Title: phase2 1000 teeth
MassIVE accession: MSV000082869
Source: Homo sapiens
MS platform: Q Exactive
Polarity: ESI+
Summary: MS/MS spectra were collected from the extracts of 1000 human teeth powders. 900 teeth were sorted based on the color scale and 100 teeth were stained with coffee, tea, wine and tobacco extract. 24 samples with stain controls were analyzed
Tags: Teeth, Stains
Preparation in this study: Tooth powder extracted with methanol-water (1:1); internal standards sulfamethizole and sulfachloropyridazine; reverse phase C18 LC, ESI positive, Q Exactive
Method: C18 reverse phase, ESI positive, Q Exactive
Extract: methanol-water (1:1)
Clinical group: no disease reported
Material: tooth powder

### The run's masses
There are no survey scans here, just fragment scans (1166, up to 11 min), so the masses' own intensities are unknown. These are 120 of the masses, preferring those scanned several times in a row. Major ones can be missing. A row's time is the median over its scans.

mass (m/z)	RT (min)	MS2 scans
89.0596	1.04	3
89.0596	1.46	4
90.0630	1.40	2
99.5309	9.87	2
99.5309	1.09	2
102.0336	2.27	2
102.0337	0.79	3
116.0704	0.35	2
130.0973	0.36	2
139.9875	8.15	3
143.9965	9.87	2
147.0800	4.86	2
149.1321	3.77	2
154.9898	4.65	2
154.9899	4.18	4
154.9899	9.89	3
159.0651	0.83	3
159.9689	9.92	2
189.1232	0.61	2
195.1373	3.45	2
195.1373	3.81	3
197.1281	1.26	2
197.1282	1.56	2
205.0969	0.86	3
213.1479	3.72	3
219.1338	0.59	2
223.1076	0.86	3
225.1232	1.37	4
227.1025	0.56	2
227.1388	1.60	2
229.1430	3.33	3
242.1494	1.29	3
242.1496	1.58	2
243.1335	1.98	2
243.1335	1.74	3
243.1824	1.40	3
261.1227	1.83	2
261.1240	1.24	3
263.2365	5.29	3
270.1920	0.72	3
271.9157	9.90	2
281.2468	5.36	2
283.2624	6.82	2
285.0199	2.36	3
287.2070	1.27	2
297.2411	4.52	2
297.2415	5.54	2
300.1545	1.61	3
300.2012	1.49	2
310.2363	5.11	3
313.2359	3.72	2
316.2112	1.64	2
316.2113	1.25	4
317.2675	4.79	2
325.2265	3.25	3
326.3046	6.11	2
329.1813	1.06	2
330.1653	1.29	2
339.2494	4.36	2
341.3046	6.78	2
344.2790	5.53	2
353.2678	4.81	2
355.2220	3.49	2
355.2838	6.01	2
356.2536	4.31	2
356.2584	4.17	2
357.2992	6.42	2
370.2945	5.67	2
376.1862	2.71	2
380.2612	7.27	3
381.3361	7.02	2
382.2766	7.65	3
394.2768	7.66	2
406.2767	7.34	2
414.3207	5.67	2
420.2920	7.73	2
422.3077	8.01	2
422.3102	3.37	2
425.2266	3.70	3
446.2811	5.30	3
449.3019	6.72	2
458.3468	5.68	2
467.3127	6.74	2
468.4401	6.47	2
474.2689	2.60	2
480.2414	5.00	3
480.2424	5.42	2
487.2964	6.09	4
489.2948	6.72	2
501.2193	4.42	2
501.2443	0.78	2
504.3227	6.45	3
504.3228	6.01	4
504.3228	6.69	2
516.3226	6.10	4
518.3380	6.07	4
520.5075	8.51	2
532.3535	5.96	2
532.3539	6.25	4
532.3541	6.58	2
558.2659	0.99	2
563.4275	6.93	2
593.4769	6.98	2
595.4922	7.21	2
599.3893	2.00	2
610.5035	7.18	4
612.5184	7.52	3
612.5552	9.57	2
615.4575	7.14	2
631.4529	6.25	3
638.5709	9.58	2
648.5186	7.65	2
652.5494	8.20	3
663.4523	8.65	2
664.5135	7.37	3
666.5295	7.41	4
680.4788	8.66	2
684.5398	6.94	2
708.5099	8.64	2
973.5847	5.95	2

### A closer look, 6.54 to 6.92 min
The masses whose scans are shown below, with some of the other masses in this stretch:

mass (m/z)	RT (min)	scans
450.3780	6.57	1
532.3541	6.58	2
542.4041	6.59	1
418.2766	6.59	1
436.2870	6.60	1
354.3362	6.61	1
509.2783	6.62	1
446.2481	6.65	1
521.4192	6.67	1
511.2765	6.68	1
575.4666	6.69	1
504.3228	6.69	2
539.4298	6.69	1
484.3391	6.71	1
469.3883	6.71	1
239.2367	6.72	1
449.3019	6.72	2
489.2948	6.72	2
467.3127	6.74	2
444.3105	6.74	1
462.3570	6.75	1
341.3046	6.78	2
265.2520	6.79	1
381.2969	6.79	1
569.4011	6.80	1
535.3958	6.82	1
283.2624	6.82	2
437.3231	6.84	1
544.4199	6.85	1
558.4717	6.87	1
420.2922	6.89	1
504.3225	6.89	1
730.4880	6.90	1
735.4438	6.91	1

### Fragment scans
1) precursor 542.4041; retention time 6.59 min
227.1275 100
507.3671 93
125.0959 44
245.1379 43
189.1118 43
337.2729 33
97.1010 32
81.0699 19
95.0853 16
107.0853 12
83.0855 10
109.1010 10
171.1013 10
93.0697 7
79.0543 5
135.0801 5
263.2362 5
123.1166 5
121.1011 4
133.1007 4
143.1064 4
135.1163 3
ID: Best ion formula, uncertain: C30H56NO7+.
Peak formulas, by exact mass:
  79.0543 C6H7+
  81.0699 C6H9+
  83.0855 C6H11+
  93.0697 C7H9+
  95.0853 C7H11+
  97.1010 C7H13+
  107.0853 C8H11+
  109.1010 C8H13+
  121.1011 C9H13+
  123.1166 C9H15+
  125.0959 C8H13O+
  135.0801 C9H11O+
  171.1013 C9H15O3+
  189.1118 C9H17O4+
  227.1275 C12H19O4+
  245.1379 C12H21O5+
  263.2362 C18H31O+
  337.2729 C21H37O3+
  507.3671 C30H51O6+

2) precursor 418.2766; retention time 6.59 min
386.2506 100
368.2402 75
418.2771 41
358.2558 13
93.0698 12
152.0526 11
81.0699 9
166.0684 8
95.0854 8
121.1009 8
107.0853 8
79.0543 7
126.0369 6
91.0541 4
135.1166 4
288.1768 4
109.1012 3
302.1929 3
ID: Best ion formula, uncertain: C25H40NO2S+. Another ion of the same compound would help confirm this. (p = 0.86).
Peak formulas, by exact mass:
  79.0543 C6H7+
  81.0699 C6H9+
  91.0541 C7H7+
  93.0698 C7H9+
  95.0854 C7H11+
  107.0853 C8H11+
  121.1009 C9H13+
  126.0369 C6H8NS+
  135.1166 C10H15+
  152.0526 C8H10NS+
  166.0684 C9H12NS+
  358.2558 C23H36NS+
  368.2402 C24H34NS+
  386.2506 C24H36NOS+
  418.2771 precursor

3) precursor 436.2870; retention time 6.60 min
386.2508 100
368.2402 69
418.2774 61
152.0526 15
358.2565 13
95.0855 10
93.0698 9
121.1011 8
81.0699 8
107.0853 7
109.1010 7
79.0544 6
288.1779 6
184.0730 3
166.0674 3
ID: Best ion formula, uncertain: C25H42NO3S+. (p = 0.88).
Peak formulas, by exact mass:
  79.0544 C6H7+
  81.0699 C6H9+
  93.0698 C7H9+
  95.0855 C7H11+
  107.0853 C8H11+
  109.1010 C8H13+
  121.1011 C9H13+
  152.0526 C8H10NS+
  288.1779 C18H26NS+
  358.2565 C23H36NS+
  368.2402 C24H34NS+
  386.2508 C24H36NOS+
  418.2774 C25H40NO2S+

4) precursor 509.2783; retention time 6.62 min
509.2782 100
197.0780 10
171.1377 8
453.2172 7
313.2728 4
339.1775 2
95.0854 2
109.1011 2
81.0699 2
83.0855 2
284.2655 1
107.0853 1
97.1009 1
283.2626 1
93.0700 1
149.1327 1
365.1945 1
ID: Best ion formula, uncertain: C29H43NaO4P+. Another ion of the same compound would help confirm this.

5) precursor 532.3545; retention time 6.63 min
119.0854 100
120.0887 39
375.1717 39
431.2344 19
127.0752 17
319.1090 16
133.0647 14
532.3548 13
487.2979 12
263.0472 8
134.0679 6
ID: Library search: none. Formula: undetermined. Losses from the precursor: C2H7N to 487.2979. By mass alone: 127.0752 C7H11O2+, 119.0854 C9H11+.

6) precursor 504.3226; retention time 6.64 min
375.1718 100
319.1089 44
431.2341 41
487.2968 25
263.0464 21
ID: Tentatively CC(C)(C)c1cc2c(c(C(C)(C)C)c1)OP(=O)(O)Oc1c(cc(C(C)(C)C)cc1C(C)(C)C)C2 (C29H43O4P, [M+NH4]+). (p = 0.63).
Peak formulas, by exact mass:
  263.0464 C13H12O4P+
  319.1089 C17H20O4P+
  375.1718 C21H28O4P+
  431.2341 C25H36O4P+
  487.2968 C29H44O4P+
Ranked candidates for C29H43O4P [M+NH4]+:
  CC(C)(C)c1cc2c(c(C(C)(C)C)c1)OP(=O)(O)Oc1c(cc(C(C)(C)C)cc1C(C)(C)C)C2: 0.63
  not listed: 0.37

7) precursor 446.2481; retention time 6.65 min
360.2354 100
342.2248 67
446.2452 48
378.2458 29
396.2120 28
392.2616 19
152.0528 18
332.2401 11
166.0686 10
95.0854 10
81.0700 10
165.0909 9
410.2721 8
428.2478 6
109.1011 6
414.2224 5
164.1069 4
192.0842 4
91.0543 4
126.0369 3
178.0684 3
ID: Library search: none. Formula: undetermined. By mass alone: 109.1011 C8H13+, 95.0854 C7H11+, 81.0700 C6H9+.

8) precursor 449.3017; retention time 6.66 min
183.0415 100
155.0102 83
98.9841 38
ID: Best ion formula, uncertain: C23H46O6P+. Another ion of the same compound would help confirm this. (p = 0.90).
Peak formulas, by exact mass:
  98.9841 H4O4P+
  155.0102 C3H8O5P+
  183.0415 C5H12O5P+

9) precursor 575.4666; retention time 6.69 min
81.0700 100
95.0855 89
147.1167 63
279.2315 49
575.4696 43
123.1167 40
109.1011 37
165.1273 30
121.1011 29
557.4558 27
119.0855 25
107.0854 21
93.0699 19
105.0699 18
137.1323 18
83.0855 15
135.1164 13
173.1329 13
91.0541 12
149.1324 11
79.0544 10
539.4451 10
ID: Best ion formula, uncertain: C36H63O5+. (p = 0.78).
Peak formulas, by exact mass:
  79.0544 C6H7+
  81.0700 C6H9+
  83.0855 C6H11+
  91.0541 C7H7+
  93.0699 C7H9+
  95.0855 C7H11+
  105.0699 C8H9+
  107.0854 C8H11+
  109.1011 C8H13+
  119.0855 C9H11+
  121.1011 C9H13+
  123.1167 C9H15+
  135.1164 C10H15+
  137.1323 C10H17+
  147.1167 C11H15+
  149.1324 C11H17+
  165.1273 C11H17O+
  173.1329 C13H17+
  279.2315 C18H31O2+
  539.4451 C36H59O3+
  557.4558 C36H61O4+
  575.4696 precursor

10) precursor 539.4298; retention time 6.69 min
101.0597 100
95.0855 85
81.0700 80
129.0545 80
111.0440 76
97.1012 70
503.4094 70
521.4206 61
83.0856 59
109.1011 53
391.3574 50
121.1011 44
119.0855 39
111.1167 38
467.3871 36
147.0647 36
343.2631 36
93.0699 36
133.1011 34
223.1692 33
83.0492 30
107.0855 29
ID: Best ion formula, uncertain: C32H59O6+. Another ion of the same compound would help confirm this. (p = 0.72).
Peak formulas, by exact mass:
  81.0700 C6H9+
  83.0492 C5H7O+
  83.0856 C6H11+
  93.0699 C7H9+
  95.0855 C7H11+
  97.1012 C7H13+
  101.0597 C5H9O2+
  107.0855 C8H11+
  109.1011 C8H13+
  111.0440 C6H7O2+
  111.1167 C8H15+
  119.0855 C9H11+
  121.1011 C9H13+
  129.0545 C6H9O3+
  133.1011 C10H13+
  147.0647 C6H11O4+
  223.1692 C14H23O2+
  391.3574 C26H47O2+
  467.3871 C32H51O2+
  503.4094 C32H55O4+
  521.4206 C32H57O5+

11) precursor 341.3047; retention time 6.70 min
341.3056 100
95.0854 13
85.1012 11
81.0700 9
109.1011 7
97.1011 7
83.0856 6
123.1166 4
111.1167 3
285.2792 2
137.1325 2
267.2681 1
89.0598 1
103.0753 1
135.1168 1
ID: Ion formula C21H41O3+; adduct and structure open. (p = 1.00).
Peak formulas, by exact mass:
  81.0700 C6H9+
  83.0856 C6H11+
  85.1012 C6H13+
  95.0854 C7H11+
  97.1011 C7H13+
  103.0753 C5H11O2+
  109.1011 C8H13+
  111.1167 C8H15+
  123.1166 C9H15+
  135.1168 C10H15+
  137.1325 C10H17+
  267.2681 C18H35O+
  285.2792 C18H37O2+
  341.3056 precursor

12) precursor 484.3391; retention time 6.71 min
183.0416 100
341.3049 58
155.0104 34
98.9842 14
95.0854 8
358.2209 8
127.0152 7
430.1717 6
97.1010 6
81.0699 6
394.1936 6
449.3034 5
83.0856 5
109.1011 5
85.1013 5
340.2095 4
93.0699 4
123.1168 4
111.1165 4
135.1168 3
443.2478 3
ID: Ion C23H51NO7P+, likely [M+NH4]+ of C23H47O7P; structure open. (p = 0.86).
Peak formulas, by exact mass:
  81.0699 C6H9+
  83.0856 C6H11+
  85.1013 C6H13+
  95.0854 C7H11+
  97.1010 C7H13+
  98.9842 H4O4P+
  109.1011 C8H13+
  127.0152 C2H8O4P+
  155.0104 C3H8O5P+
  183.0416 C5H12O5P+
  341.3049 C21H41O3+
  449.3034 C23H46O6P+
Ranked candidates for C23H47O7P [M+NH4]+:
  CCCCCCCCCCCCCCCCCC(=O)OCC(O)COP(=O)(O)OCC (in silico): 0.20
  not listed: 0.80

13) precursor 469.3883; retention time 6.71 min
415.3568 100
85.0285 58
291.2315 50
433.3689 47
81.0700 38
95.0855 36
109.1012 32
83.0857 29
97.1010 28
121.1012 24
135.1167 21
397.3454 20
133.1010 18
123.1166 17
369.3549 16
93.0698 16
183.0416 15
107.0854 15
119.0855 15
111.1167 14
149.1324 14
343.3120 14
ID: Best ion formula, uncertain: C28H53O5+. A better scan would help confirm this. (p = 0.72).
Peak formulas, by exact mass:
  81.0700 C6H9+
  83.0857 C6H11+
  85.0285 C4H5O2+
  93.0698 C7H9+
  95.0855 C7H11+
  97.1010 C7H13+
  107.0854 C8H11+
  109.1012 C8H13+
  111.1167 C8H15+
  119.0855 C9H11+
  121.1012 C9H13+
  123.1166 C9H15+
  133.1010 C10H13+
  135.1167 C10H15+
  149.1324 C11H17+
  397.3454 C28H45O+
  415.3568 C28H47O2+
  433.3689 C28H49O3+

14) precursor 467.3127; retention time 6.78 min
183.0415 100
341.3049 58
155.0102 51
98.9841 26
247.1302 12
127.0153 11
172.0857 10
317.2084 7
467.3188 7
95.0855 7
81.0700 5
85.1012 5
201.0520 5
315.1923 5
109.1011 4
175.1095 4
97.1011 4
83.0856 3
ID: Elutes with scan 12, and the two masses fit one molecule, C23H47O7P, as [M+NH4]+ there and [M+H]+ here. So this ion is probably C23H48O7P+.
Peak formulas, by exact mass:
  81.0700 C6H9+
  85.1012 C6H13+
  95.0855 C7H11+
  98.9841 H4O4P+
  109.1011 C8H13+
  127.0153 C2H8O4P+
  155.0102 C3H8O5P+
  183.0415 C5H12O5P+
  201.0520 C5H14O6P+
  315.1923 C13H32O6P+
  341.3049 C21H41O3+
Ranked candidates for C23H47O7P [M+H]+:
  CCCCCCCCCCCCCCCCCC(=O)OCC(O)COP(=O)(O)OCC (in silico): 0.20
  not listed: 0.80

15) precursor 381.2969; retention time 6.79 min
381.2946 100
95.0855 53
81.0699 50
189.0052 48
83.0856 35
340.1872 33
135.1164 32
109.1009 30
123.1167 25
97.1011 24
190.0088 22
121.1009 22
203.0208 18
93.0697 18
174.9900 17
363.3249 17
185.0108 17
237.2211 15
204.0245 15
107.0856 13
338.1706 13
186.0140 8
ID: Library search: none. Formula: undetermined. By mass alone: 135.1164 C10H15+, 123.1167 C9H15+, 121.1009 C9H13+, 109.1009 C8H13+, 107.0856 C8H11+, 97.1011 C7H13+, 95.0855 C7H11+, 93.0697 C7H9+, 83.0856 C6H11+, 81.0699 C6H9+.

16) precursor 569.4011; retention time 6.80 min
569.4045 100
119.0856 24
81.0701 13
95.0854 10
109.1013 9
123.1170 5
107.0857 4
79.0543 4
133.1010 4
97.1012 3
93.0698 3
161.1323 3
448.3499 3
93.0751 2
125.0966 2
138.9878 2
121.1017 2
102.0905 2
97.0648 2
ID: Best ion formula, uncertain: C30H58NaO8+. Another ion of the same compound would help confirm this. (p = 0.61).
Peak formulas, by exact mass:
  79.0543 C6H7+
  81.0701 C6H9+
  93.0698 C7H9+
  95.0854 C7H11+
  97.0648 C6H9O+
  97.1012 C7H13+
  107.0857 C8H11+
  109.1013 C8H13+
  119.0856 C9H11+
  121.1017 C9H13+
  123.1170 C9H15+
  125.0966 C8H13O+
  133.1010 C10H13+
  161.1323 C12H17+
  569.4045 precursor

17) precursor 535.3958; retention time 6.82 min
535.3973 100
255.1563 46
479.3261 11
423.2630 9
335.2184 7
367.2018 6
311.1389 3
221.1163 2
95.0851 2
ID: Ion C30H56NaO6+, likely [M+Na]+ of C30H56O6; structure open. A better scan would help confirm this. (p = 0.72).
Peak formulas, by exact mass:
  255.1563 C12H24NaO4+
  335.2184 C18H32NaO4+
  535.3973 precursor

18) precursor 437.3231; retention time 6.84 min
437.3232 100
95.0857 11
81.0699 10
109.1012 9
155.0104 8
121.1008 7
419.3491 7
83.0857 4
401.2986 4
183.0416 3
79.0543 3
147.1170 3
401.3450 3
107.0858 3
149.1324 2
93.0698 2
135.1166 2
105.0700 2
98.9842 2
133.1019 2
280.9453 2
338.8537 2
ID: Best ion formula, uncertain: C24H46NaO5+. A better scan would help confirm this. (p = 0.69).
Peak formulas, by exact mass:
  79.0543 C6H7+
  81.0699 C6H9+
  83.0857 C6H11+
  93.0698 C7H9+
  95.0857 C7H11+
  105.0700 C8H9+
  107.0858 C8H11+
  109.1012 C8H13+
  121.1008 C9H13+
  133.1019 C10H13+
  135.1166 C10H15+
  147.1170 C11H15+
  149.1324 C11H17+
  437.3232 precursor
Ranked candidates for C24H46O5 [M+Na]+:
  3-(12-hydroxydodecanoyloxy)dodecanoic acid, CCCCCCCCCC(CC(=O)O)OC(=O)CCCCCCCCCCCO: 0.13
  2-(12-hydroxydodecanoyloxy)dodecanoic acid, CCCCCCCCCCC(OC(=O)CCCCCCCCCCCO)C(=O)O: 0.06
  not listed: 0.81

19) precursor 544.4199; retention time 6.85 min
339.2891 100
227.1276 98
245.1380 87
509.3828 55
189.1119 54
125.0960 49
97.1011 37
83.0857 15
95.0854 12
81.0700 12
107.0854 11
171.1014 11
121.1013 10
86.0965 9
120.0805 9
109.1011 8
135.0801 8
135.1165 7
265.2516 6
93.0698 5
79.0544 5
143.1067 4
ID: Best ion formula, uncertain: C30H58NO7+.
Peak formulas, by exact mass:
  79.0544 C6H7+
  81.0700 C6H9+
  83.0857 C6H11+
  93.0698 C7H9+
  95.0854 C7H11+
  97.1011 C7H13+
  107.0854 C8H11+
  109.1011 C8H13+
  121.1013 C9H13+
  125.0960 C8H13O+
  135.0801 C9H11O+
  135.1165 C10H15+
  143.1067 C8H15O2+
  171.1014 C9H15O3+
  189.1119 C9H17O4+
  227.1276 C12H19O4+
  245.1380 C12H21O5+
  265.2516 C18H33O+
  339.2891 C21H39O3+
  509.3828 C30H53O6+

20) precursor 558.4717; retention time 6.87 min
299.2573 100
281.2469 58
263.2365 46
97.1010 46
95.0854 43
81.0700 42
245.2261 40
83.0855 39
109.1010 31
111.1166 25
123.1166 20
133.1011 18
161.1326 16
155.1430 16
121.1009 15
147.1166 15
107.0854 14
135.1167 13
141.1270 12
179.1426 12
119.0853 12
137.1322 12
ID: Ion C32H64NO6+, likely [M+NH4]+ of C32H60O6; structure open. (p = 0.91).
Peak formulas, by exact mass:
  81.0700 C6H9+
  83.0855 C6H11+
  95.0854 C7H11+
  97.1010 C7H13+
  107.0854 C8H11+
  109.1010 C8H13+
  111.1166 C8H15+
  119.0853 C9H11+
  121.1009 C9H13+
  123.1166 C9H15+
  133.1011 C10H13+
  135.1167 C10H15+
  137.1322 C10H17+
  141.1270 C9H17O+
  147.1166 C11H15+
  155.1430 C10H19O+
  161.1326 C12H17+
  179.1426 C12H19O+
  245.2261 C18H29+
  263.2365 C18H31O+
  281.2469 C18H33O2+
  299.2573 C18H35O3+

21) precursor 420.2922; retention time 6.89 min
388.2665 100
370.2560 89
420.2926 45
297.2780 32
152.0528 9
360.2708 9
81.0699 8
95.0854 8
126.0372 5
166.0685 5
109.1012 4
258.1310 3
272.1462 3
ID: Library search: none. Ranked ion formulas (unconfirmed): C25H42NO2S+ 0.89. If right, neutral C25H41NO2S, [M+H]+. Assuming C25H42NO2S+: assigned product ions: 388.2665 C24H38NOS+, 370.2560 C24H36NS+, 360.2708 C23H38NS+, 297.2780 C19H37O2+, 166.0685 C9H12NS+, 152.0528 C8H10NS+, 126.0372 C6H8NS+, 95.0854 C7H11+, 81.0699 C6H9+. Losses from the precursor: CH4O to 388.2665.

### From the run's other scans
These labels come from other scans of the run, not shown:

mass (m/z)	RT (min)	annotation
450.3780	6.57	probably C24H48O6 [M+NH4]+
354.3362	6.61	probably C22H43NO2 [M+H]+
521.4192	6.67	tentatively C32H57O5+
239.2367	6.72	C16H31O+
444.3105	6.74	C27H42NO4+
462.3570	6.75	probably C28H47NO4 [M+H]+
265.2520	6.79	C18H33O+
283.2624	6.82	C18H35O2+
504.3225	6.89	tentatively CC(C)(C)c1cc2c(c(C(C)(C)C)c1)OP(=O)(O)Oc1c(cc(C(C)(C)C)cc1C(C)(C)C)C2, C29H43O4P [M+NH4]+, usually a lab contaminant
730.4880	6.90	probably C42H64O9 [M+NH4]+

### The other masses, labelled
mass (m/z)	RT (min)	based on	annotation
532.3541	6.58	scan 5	not assigned
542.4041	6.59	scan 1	tentatively C30H56NO7+
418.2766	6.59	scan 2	tentatively C25H40NO2S+
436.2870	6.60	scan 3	tentatively C25H42NO3S+
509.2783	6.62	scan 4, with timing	probably [M+Na]+ of the molecule that gives 504.3228 (C29H43O4P), usually a lab contaminant
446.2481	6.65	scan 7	not assigned
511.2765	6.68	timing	probably [M+2Na-H]+ of the molecule that gives 467.3127 (C23H47O7P)
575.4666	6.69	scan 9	tentatively C36H63O5+
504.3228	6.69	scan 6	tentatively CC(C)(C)c1cc2c(c(C(C)(C)C)c1)OP(=O)(O)Oc1c(cc(C(C)(C)C)cc1C(C)(C)C)C2, C29H43O4P [M+NH4]+, usually a lab contaminant
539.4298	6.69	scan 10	tentatively C32H59O6+
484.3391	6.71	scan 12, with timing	probably [M+NH4]+ of the molecule that gives 467.3127 (C23H47O7P)
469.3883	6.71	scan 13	tentatively C28H53O5+
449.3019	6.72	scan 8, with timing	probably [M+H-H2O]+ of the molecule that gives 467.3127 (C23H47O7P)
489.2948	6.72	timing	probably [M+Na]+ of the molecule that gives 467.3127 (C23H47O7P)
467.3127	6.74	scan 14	probably C23H47O7P [M+H]+
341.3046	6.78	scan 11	C21H41O3+
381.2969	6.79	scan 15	not assigned
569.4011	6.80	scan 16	tentatively C30H58NaO8+
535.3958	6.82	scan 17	probably C30H56O6 [M+Na]+
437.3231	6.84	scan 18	tentatively C24H46NaO5+
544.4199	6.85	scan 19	tentatively C30H58NO7+
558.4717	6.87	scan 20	probably C32H60O6 [M+NH4]+
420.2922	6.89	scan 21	not assigned
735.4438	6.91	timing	probably [M+Na]+ of the molecule that gives 730.4880 (C42H64O9)

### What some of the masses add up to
- At 6.69 min, 2 masses probably come from one molecule, tentatively CC(C)(C)c1cc2c(c(C(C)(C)C)c1)OP(=O)(O)Oc1c(cc(C(C)(C)C)cc1C(C)(C)C)C2 (C29H43O4P), usually a lab contaminant: 504.3228 [M+NH4]+ and 509.2783 [M+Na]+.
- At 6.74 min, 5 masses probably come from one molecule, C23H47O7P: 467.3127 [M+H]+, 489.2948 [M+Na]+, 484.3391 [M+NH4]+, 449.3019 [M+H-H2O]+ and 511.2765 [M+2Na-H]+.
- At 6.90 min, 2 masses probably come from one molecule, C42H64O9: 730.4880 [M+NH4]+ and 735.4438 [M+Na]+.